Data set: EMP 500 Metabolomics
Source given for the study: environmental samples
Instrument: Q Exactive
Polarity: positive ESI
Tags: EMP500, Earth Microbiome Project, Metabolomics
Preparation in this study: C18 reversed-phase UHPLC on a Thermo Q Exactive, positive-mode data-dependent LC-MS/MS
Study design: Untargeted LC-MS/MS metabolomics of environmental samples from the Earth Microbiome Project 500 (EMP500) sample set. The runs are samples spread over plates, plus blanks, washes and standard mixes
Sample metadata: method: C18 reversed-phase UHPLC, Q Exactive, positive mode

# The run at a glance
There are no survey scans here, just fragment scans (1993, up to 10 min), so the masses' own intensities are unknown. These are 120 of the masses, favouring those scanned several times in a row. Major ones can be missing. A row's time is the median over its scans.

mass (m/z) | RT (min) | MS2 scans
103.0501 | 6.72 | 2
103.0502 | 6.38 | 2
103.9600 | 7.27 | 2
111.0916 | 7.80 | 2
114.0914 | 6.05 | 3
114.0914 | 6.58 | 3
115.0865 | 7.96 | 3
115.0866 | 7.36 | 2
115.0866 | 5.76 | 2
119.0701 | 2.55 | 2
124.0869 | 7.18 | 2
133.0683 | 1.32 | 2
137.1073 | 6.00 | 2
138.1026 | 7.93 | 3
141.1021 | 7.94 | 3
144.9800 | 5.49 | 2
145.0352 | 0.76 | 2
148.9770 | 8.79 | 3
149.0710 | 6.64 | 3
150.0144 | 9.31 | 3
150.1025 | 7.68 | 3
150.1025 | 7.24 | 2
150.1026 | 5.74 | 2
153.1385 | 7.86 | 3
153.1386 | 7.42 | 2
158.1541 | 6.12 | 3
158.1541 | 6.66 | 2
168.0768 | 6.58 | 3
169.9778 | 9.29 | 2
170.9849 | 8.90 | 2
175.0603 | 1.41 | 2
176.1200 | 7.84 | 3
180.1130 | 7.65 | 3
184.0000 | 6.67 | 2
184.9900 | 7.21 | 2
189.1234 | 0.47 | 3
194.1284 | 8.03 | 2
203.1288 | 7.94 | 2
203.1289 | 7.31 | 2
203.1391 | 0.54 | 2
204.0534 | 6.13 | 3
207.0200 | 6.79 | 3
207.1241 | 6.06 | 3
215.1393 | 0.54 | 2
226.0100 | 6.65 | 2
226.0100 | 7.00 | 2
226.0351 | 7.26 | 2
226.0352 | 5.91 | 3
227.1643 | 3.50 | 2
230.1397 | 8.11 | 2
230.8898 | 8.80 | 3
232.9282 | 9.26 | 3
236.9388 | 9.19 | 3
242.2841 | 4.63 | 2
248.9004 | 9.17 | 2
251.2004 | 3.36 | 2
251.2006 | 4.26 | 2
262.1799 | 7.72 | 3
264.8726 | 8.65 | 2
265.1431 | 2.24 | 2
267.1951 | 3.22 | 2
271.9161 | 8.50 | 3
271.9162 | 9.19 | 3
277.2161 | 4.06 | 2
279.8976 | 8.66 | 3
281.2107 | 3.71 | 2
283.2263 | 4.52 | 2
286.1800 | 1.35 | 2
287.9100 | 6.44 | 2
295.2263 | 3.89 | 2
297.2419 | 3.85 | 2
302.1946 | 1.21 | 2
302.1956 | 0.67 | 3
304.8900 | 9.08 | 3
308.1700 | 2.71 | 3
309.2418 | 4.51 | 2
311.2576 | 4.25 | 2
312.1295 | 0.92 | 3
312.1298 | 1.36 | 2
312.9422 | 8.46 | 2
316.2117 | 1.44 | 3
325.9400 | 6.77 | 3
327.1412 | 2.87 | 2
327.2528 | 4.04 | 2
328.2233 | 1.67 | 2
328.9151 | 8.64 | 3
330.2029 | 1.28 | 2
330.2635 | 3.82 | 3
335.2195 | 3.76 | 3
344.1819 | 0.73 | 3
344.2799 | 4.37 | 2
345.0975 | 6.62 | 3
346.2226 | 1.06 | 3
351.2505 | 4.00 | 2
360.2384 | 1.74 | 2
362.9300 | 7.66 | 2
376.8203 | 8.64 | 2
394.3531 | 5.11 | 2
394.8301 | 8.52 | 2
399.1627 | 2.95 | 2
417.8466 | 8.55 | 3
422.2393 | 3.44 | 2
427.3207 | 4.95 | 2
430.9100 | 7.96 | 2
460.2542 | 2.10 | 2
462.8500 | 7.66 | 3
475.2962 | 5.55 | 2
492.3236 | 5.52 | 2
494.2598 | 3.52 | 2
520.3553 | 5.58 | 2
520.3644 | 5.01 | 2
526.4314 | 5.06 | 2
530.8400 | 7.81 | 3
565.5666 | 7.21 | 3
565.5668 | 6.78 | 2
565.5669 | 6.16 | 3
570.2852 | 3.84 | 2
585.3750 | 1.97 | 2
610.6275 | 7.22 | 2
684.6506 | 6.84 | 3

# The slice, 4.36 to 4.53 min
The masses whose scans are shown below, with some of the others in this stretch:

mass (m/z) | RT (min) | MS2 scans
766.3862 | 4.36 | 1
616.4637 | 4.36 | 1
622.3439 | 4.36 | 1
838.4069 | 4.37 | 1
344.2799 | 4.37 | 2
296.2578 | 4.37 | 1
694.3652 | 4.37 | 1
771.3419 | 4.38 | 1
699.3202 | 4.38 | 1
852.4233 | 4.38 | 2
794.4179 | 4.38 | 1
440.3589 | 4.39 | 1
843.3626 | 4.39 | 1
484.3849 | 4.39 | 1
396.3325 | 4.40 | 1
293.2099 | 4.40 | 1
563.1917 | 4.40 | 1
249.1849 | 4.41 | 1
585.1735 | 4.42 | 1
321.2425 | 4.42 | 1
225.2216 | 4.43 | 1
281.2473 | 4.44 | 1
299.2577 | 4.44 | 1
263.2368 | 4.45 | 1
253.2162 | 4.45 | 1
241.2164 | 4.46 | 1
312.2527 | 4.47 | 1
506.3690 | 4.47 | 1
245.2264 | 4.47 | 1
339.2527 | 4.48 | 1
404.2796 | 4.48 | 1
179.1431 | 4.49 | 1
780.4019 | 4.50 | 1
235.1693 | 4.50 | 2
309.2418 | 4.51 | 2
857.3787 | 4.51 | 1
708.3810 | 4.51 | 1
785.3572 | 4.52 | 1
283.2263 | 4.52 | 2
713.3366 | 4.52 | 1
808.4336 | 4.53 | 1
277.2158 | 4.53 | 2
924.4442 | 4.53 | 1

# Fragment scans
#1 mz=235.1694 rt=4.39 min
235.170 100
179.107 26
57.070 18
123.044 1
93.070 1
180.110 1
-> Ion formula C15H23O2+; adduct and structure open.
Peaks:
57.070 C4H9+
93.070 C7H9+
123.044 C7H7O2+
179.107 C11H15O2+ (loss of C4H8)
235.170 C15H23O2+ (precursor)

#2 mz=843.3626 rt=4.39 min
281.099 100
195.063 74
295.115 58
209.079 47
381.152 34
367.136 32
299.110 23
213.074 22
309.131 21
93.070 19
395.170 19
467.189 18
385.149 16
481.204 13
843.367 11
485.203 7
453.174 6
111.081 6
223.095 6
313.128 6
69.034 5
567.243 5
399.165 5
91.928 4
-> Ion formula probably C38H60NaO19+.
Peaks:
69.034 C4H5O+
93.070 C7H9+
111.081 C7H11O+
195.063 C8H12NaO4+
209.079 C9H14NaO4+
213.074 C8H14NaO5+
223.095 C10H16NaO4+
281.099 C12H18NaO6+
295.115 C13H20NaO6+
299.110 C12H20NaO7+
309.131 C14H22NaO6+
313.128 C15H21O7+
367.136 C16H24NaO8+
381.152 C17H26NaO8+
481.204 C22H34NaO10+
843.367 C38H60NaO19+ (precursor)

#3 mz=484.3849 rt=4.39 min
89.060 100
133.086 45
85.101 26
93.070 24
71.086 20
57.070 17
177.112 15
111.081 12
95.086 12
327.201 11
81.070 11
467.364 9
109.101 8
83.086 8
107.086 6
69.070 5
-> Ion C24H54NO8+, likely [M+NH4]+ of C24H50O8; structure open.
Possible structures for C24H50O8 [M+NH4]+ (probability):
CCCCCCCCCCOCCOCCOCCOCCOCCOCCOCCO: 0.50
something else: 0.50
Peaks:
57.070 C4H9+
69.070 C5H9+
71.086 C5H11+
81.070 C6H9+
83.086 C6H11+
85.101 C6H13+
89.060 C4H9O2+
93.070 C7H9+
95.086 C7H11+
107.086 C8H11+
109.101 C8H13+
111.081 C7H11O+
133.086 C6H13O3+
177.112 C8H17O4+
327.201 C14H31O8+

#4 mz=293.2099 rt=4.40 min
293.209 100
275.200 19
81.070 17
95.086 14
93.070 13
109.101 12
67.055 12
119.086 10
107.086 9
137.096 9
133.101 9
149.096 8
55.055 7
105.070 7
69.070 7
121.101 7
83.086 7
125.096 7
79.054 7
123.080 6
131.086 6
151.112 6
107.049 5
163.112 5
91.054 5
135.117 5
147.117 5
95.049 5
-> Lipid FA 18:2;O3 (C18H32O5, [M+H-2H2O]+), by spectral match. Compound class: fatty acid.
Peaks:
55.055 C4H7+
67.055 C5H7+
69.070 C5H9+
79.054 C6H7+
81.070 C6H9+
83.086 C6H11+
91.054 C7H7+
93.070 C7H9+
95.049 C6H7O+
95.086 C7H11+
105.070 C8H9+
107.049 C7H7O+
107.086 C8H11+
109.101 C8H13+
119.086 C9H11+
121.101 C9H13+
123.080 C8H11O+
125.096 C8H13O+
131.086 C10H11+
133.101 C10H13+
135.117 C10H15+
137.096 C9H13O+
147.117 C11H15+
149.096 C10H13O+
151.112 C10H15O+
163.112 C11H15O+
275.200 C18H27O2+ (loss of H2O)
293.209 C18H29O3+ (precursor)

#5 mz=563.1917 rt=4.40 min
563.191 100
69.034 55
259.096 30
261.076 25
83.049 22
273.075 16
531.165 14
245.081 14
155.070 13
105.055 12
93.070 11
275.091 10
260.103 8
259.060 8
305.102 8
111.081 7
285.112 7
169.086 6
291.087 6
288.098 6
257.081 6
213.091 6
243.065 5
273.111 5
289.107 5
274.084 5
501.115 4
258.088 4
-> Tentative formulas, best first: C31H31O10+, score 0.56. The first would be C31H30O10 as [M+H]+. Under C31H31O10+: fragments: 531.165 C30H27O9+, 305.102 C16H17O6+, 291.087 C15H15O6+, 289.107 C16H17O5+, 285.112 C17H17O4+, 275.091 C15H15O5+, 273.111 C16H17O4+, 273.075 C15H13O5+, 261.076 C14H13O5+, 259.096 C15H15O4+, 259.060 C14H11O5+, 257.081 C15H13O4+, 245.081 C14H13O4+, 243.065 C14H11O4+, 213.091 C14H13O2+, 169.086 C9H13O3+, 155.070 C8H11O3+, 111.081 C7H11O+, 105.055 C4H9O3+, 93.070 C7H9+, 83.049 C5H7O+, 69.034 C4H5O+. Neutral losses: CH4O to 531.165.

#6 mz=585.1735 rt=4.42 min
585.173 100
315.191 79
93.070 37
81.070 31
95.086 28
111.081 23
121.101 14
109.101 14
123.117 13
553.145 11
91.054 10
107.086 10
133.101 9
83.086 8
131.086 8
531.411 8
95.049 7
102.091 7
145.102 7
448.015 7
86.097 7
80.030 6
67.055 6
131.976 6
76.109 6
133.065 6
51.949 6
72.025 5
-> Small ions: 145.102 C11H13+, 133.101 C10H13+, 131.086 C10H11+, 123.117 C9H15+, 121.101 C9H13+, 109.101 C8H13+, 107.086 C8H11+, 95.086 C7H11+, 93.070 C7H9+, 91.054 C7H7+, 86.097 C5H12N+, 83.086 C6H11+, 81.070 C6H9+, 67.055 C5H7+.

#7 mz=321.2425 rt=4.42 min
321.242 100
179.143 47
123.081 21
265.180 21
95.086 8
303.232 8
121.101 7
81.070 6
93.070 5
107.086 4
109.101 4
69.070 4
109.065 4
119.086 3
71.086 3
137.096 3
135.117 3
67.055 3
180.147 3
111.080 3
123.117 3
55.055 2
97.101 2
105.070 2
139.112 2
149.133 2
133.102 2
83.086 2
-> Ion formula C20H33O3+; adduct and structure open.
Peaks:
55.055 C4H7+
67.055 C5H7+
69.070 C5H9+
71.086 C5H11+
81.070 C6H9+
83.086 C6H11+
93.070 C7H9+
95.086 C7H11+
97.101 C7H13+
105.070 C8H9+
107.086 C8H11+
109.065 C7H9O+
109.101 C8H13+
111.080 C7H11O+
119.086 C9H11+
121.101 C9H13+
123.081 C8H11O+
123.117 C9H15+
133.102 C10H13+
135.117 C10H15+
137.096 C9H13O+
139.112 C9H15O+
149.133 C11H17+
179.143 C12H19O+
265.180 C16H25O3+ (loss of C4H8)
303.232 C20H31O2+ (loss of H2O)
321.242 C20H33O3+ (precursor)

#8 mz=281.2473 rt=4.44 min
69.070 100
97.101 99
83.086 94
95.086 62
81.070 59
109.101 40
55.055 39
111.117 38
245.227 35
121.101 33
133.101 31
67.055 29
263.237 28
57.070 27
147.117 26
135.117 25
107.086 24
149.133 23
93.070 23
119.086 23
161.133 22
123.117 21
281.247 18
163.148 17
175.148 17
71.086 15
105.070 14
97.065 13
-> Ion formula C18H33O2+; adduct and structure open. Class: Fatty Acyls.
Peaks:
55.055 C4H7+
57.070 C4H9+
67.055 C5H7+
69.070 C5H9+
71.086 C5H11+
81.070 C6H9+
83.086 C6H11+
93.070 C7H9+
95.086 C7H11+
97.065 C6H9O+
97.101 C7H13+
105.070 C8H9+
107.086 C8H11+
109.101 C8H13+
111.117 C8H15+
119.086 C9H11+
121.101 C9H13+
123.117 C9H15+
133.101 C10H13+
135.117 C10H15+
147.117 C11H15+
149.133 C11H17+
163.148 C12H19+
245.227 C18H29+ (loss of 2 H2O)
263.237 C18H31O+ (loss of H2O)
281.247 C18H33O2+ (precursor)

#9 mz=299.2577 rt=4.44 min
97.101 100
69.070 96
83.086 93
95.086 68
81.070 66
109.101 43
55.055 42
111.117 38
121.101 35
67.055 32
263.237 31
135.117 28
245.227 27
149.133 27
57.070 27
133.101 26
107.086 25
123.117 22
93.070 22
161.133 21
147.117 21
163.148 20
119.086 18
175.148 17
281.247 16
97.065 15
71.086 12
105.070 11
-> Ion formula C18H35O3+; adduct and structure open.
Peaks:
55.055 C4H7+
57.070 C4H9+
67.055 C5H7+
69.070 C5H9+
71.086 C5H11+
81.070 C6H9+
83.086 C6H11+
93.070 C7H9+
95.086 C7H11+
97.065 C6H9O+
97.101 C7H13+
105.070 C8H9+
107.086 C8H11+
109.101 C8H13+
111.117 C8H15+
119.086 C9H11+
121.101 C9H13+
123.117 C9H15+
133.101 C10H13+
135.117 C10H15+
147.117 C11H15+
149.133 C11H17+
161.133 C12H17+
163.148 C12H19+
245.227 C18H29+ (loss of 3 H2O)
263.237 C18H31O+ (loss of 2 H2O)
281.247 C18H33O2+ (loss of H2O)

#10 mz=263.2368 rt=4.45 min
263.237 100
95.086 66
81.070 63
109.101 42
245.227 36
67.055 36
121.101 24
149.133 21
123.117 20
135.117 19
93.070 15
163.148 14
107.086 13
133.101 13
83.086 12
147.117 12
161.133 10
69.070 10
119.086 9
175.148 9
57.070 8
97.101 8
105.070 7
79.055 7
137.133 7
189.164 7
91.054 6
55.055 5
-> Ion formula C18H31O+; adduct and structure open.
Peaks:
55.055 C4H7+
57.070 C4H9+
67.055 C5H7+
69.070 C5H9+
79.055 C6H7+
81.070 C6H9+
83.086 C6H11+
91.054 C7H7+
93.070 C7H9+
95.086 C7H11+
97.101 C7H13+
105.070 C8H9+
107.086 C8H11+
109.101 C8H13+
119.086 C9H11+
121.101 C9H13+
123.117 C9H15+
133.101 C10H13+
135.117 C10H15+
137.133 C10H17+
147.117 C11H15+
149.133 C11H17+
161.133 C12H17+
163.148 C12H19+
175.148 C13H19+ (loss of C5H12O)
189.164 C14H21+ (loss of C4H10O)
245.227 C18H29+ (loss of H2O)
263.237 C18H31O+ (precursor)

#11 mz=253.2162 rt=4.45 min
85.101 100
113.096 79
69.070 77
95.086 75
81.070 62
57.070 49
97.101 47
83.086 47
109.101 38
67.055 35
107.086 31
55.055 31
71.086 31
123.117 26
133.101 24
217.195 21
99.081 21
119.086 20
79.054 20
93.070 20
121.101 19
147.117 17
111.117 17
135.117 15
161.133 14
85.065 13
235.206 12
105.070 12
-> Ion formula C16H29O2+; adduct and structure open.
Peaks:
55.055 C4H7+
57.070 C4H9+
67.055 C5H7+
69.070 C5H9+
71.086 C5H11+
79.054 C6H7+
81.070 C6H9+
83.086 C6H11+
85.065 C5H9O+
85.101 C6H13+
93.070 C7H9+
95.086 C7H11+
97.101 C7H13+
99.081 C6H11O+
105.070 C8H9+
107.086 C8H11+
109.101 C8H13+
111.117 C8H15+
113.096 C7H13O+
119.086 C9H11+
121.101 C9H13+
123.117 C9H15+
133.101 C10H13+
135.117 C10H15+
217.195 C16H25+ (loss of 2 H2O)
235.206 C16H27O+ (loss of H2O)

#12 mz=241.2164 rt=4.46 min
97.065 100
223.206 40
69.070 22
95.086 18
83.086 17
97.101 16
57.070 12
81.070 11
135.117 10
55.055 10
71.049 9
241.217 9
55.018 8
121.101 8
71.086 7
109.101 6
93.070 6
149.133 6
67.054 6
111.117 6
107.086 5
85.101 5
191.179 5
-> Ion C15H29O2+, likely [M+H]+ of C15H28O2; structure open.
Peaks:
55.018 C3H3O+
55.055 C4H7+
57.070 C4H9+
67.054 C5H7+
69.070 C5H9+
71.049 C4H7O+
71.086 C5H11+
81.070 C6H9+
83.086 C6H11+
85.101 C6H13+
93.070 C7H9+
95.086 C7H11+
97.065 C6H9O+
97.101 C7H13+
107.086 C8H11+
109.101 C8H13+
111.117 C8H15+
121.101 C9H13+
191.179 C14H23+
223.206 C15H27O+ (loss of H2O)
241.217 C15H29O2+ (precursor)

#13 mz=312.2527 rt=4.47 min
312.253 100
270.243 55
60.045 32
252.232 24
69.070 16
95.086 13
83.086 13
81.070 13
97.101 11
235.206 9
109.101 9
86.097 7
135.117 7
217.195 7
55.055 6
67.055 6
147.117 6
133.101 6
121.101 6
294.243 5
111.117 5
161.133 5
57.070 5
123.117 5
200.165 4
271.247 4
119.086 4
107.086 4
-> Ion formula C18H34NO3+; adduct and structure open.
Peaks:
55.055 C4H7+
57.070 C4H9+
60.045 C2H6NO+
67.055 C5H7+
69.070 C5H9+
81.070 C6H9+
83.086 C6H11+
86.097 C5H12N+
95.086 C7H11+
97.101 C7H13+
107.086 C8H11+
109.101 C8H13+
111.117 C8H15+
119.086 C9H11+
121.101 C9H13+
123.117 C9H15+
133.101 C10H13+
135.117 C10H15+
147.117 C11H15+
161.133 C12H17+
200.165 C11H22NO2+
217.195 C16H25+
235.206 C16H27O+ (loss of C2H7NO2)
252.232 C16H30NO+ (loss of C2H4O2)
270.243 C16H32NO2+ (loss of C2H2O)
294.243 C18H32NO2+ (loss of H2O)
312.253 C18H34NO3+ (precursor)

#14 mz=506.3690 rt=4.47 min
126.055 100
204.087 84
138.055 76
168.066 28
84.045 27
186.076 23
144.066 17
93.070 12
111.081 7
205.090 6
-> Small ions: 144.066 C6H10NO3+, 138.055 C7H8NO2+, 126.055 C6H8NO2+, 111.081 C7H11O+, 93.070 C7H9+, 84.045 C4H6NO+.

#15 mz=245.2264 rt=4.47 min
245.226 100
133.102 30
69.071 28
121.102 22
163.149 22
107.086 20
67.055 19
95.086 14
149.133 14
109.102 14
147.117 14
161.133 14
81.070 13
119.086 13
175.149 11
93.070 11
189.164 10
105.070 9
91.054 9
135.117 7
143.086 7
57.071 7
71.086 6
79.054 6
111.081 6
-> Ion formula C18H29+; adduct and structure open.
Peaks:
57.071 C4H9+
67.055 C5H7+
69.071 C5H9+
71.086 C5H11+
79.054 C6H7+
81.070 C6H9+
91.054 C7H7+
93.070 C7H9+
95.086 C7H11+
105.070 C8H9+
107.086 C8H11+
109.102 C8H13+
119.086 C9H11+
121.102 C9H13+
133.102 C10H13+
135.117 C10H15+
147.117 C11H15+ (loss of C7H14)
149.133 C11H17+ (loss of C7H12)
161.133 C12H17+ (loss of C6H12)
163.149 C12H19+ (loss of C6H10)
189.164 C14H21+ (loss of C4H8)
245.226 C18H29+ (precursor)

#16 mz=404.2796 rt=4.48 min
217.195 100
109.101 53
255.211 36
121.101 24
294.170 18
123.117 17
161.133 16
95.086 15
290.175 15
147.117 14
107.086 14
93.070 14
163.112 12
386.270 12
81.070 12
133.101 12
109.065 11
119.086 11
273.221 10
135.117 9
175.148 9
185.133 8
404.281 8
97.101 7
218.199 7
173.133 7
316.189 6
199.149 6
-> Ion C24H38NO4+, likely [M+H]+ of C24H37NO4; structure open.
Peaks:
81.070 C6H9+
93.070 C7H9+
95.086 C7H11+
97.101 C7H13+
107.086 C8H11+
109.065 C7H9O+
109.101 C8H13+
119.086 C9H11+
121.101 C9H13+
123.117 C9H15+
133.101 C10H13+
135.117 C10H15+
147.117 C11H15+
161.133 C12H17+
163.112 C11H15O+
173.133 C13H17+
175.148 C13H19+
185.133 C14H17+
199.149 C15H19+
217.195 C16H25+
255.211 C19H27+
273.221 C19H29O+
290.175 C17H24NO3+
294.170 C16H24NO4+
316.189 C19H26NO3+ (loss of C5H12O)
386.270 C24H36NO3+ (loss of H2O)
404.281 C24H38NO4+ (precursor)

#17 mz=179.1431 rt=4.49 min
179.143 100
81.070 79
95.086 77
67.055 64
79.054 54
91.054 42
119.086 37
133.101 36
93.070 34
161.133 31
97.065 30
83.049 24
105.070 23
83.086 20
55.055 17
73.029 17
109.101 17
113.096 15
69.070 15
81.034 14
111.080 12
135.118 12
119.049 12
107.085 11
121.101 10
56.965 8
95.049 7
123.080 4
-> Ion formula C12H19O+; adduct and structure open. Possibly formed in the source.
Peaks:
55.055 C4H7+
67.055 C5H7+
69.070 C5H9+
79.054 C6H7+
81.034 C5H5O+ (loss of C7H14)
81.070 C6H9+ (loss of C6H10O)
83.049 C5H7O+ (loss of C7H12)
83.086 C6H11+ (loss of C6H8O)
91.054 C7H7+ (loss of C5H12O)
93.070 C7H9+ (loss of C5H10O)
95.049 C6H7O+ (loss of C6H12)
95.086 C7H11+ (loss of C5H8O)
97.065 C6H9O+ (loss of C6H10)
105.070 C8H9+ (loss of C4H10O)
107.085 C8H11+ (loss of C4H8O)
109.101 C8H13+ (loss of C4H6O)
111.080 C7H11O+ (loss of C5H8)
113.096 C7H13O+ (loss of C5H6)
119.086 C9H11+ (loss of C3H8O)
121.101 C9H13+ (loss of C3H6O)
123.080 C8H11O+ (loss of C4H8)
133.101 C10H13+ (loss of C2H6O)
135.118 C10H15+ (loss of C2H4O)
161.133 C12H17+ (loss of H2O)
179.143 C12H19O+ (precursor)

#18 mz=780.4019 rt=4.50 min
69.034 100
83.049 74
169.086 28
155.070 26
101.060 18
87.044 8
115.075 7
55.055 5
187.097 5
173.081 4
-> Ion C36H62NO17+, likely [M+NH4]+ of C36H58O17; structure open. Class: Carboxylic acids and derivatives.
Peaks:
55.055 C4H7+
69.034 C4H5O+
83.049 C5H7O+
87.044 C4H7O2+
101.060 C5H9O2+
115.075 C6H11O2+
155.070 C8H11O3+
169.086 C9H13O3+
173.081 C8H13O4+
187.097 C9H15O4+

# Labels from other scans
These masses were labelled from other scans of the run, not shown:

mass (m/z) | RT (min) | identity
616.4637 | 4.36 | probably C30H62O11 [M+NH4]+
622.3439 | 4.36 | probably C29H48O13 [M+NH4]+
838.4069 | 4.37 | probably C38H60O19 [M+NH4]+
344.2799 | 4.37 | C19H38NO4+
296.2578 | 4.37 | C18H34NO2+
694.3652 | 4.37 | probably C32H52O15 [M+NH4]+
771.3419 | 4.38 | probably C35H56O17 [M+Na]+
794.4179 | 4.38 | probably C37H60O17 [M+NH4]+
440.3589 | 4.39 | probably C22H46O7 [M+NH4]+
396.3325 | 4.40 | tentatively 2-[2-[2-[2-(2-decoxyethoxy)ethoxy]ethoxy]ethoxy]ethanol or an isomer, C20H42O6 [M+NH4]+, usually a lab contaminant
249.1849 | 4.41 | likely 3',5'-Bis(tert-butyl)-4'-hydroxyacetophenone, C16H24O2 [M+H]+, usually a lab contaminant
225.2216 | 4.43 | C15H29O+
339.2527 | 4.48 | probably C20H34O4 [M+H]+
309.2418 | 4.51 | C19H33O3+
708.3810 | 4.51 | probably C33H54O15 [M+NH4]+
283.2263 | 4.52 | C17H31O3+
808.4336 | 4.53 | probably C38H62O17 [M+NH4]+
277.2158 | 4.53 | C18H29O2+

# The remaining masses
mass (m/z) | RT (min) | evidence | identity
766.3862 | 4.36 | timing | probably [M+NH4]+ of the molecule that gives 771.3419 (C35H56O17)
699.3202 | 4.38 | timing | probably [M+Na]+ of the molecule that gives 694.3652 (C32H52O15)
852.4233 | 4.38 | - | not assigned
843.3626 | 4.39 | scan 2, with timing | probably [M+Na]+ of the molecule that gives 838.4069 (C38H60O19)
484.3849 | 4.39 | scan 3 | probably C24H50O8 [M+NH4]+
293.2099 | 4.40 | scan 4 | putatively FA 18:2;O3, C18H32O5 [M+H-2H2O]+
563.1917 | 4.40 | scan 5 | not assigned
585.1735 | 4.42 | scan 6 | not assigned
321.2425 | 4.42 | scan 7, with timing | probably [M+H-H2O]+ of the molecule that gives 339.2527 (C20H34O4)
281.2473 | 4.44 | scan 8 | C18H33O2+
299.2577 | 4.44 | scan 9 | C18H35O3+
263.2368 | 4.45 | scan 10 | C18H31O+
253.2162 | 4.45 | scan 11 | C16H29O2+
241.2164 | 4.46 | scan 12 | probably C15H28O2 [M+H]+
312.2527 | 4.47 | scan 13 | C18H34NO3+
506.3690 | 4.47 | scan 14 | not assigned
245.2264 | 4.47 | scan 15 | C18H29+
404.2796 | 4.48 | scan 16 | probably C24H37NO4 [M+H]+
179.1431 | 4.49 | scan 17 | C12H19O+
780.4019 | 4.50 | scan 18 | probably C36H58O17 [M+NH4]+
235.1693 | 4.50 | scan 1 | C15H23O2+
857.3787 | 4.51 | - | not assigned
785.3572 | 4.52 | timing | probably [M+Na]+ of the molecule that gives 780.4019 (C36H58O17)
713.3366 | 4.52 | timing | probably [M+Na]+ of the molecule that gives 708.3810 (C33H54O15)
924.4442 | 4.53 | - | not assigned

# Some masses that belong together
- At 4.37 min, 2 masses probably come from one molecule, C38H60O19: 838.4069 [M+NH4]+ and 843.3626 [M+Na]+.
- At 4.37 min, 2 masses probably come from one molecule, C32H52O15: 694.3652 [M+NH4]+ and 699.3202 [M+Na]+.
- At 4.38 min, 2 masses probably come from one molecule, C35H56O17: 771.3419 [M+Na]+ and 766.3862 [M+NH4]+.
- At 4.48 min, 2 masses probably come from one molecule, C20H34O4: 339.2527 [M+H]+ and 321.2425 [M+H-H2O]+.
- At 4.50 min, 2 masses probably come from one molecule, C36H58O17: 780.4019 [M+NH4]+ and 785.3572 [M+Na]+.
- At 4.51 min, 2 masses probably come from one molecule, C33H54O15: 708.3810 [M+NH4]+ and 713.3366 [M+Na]+.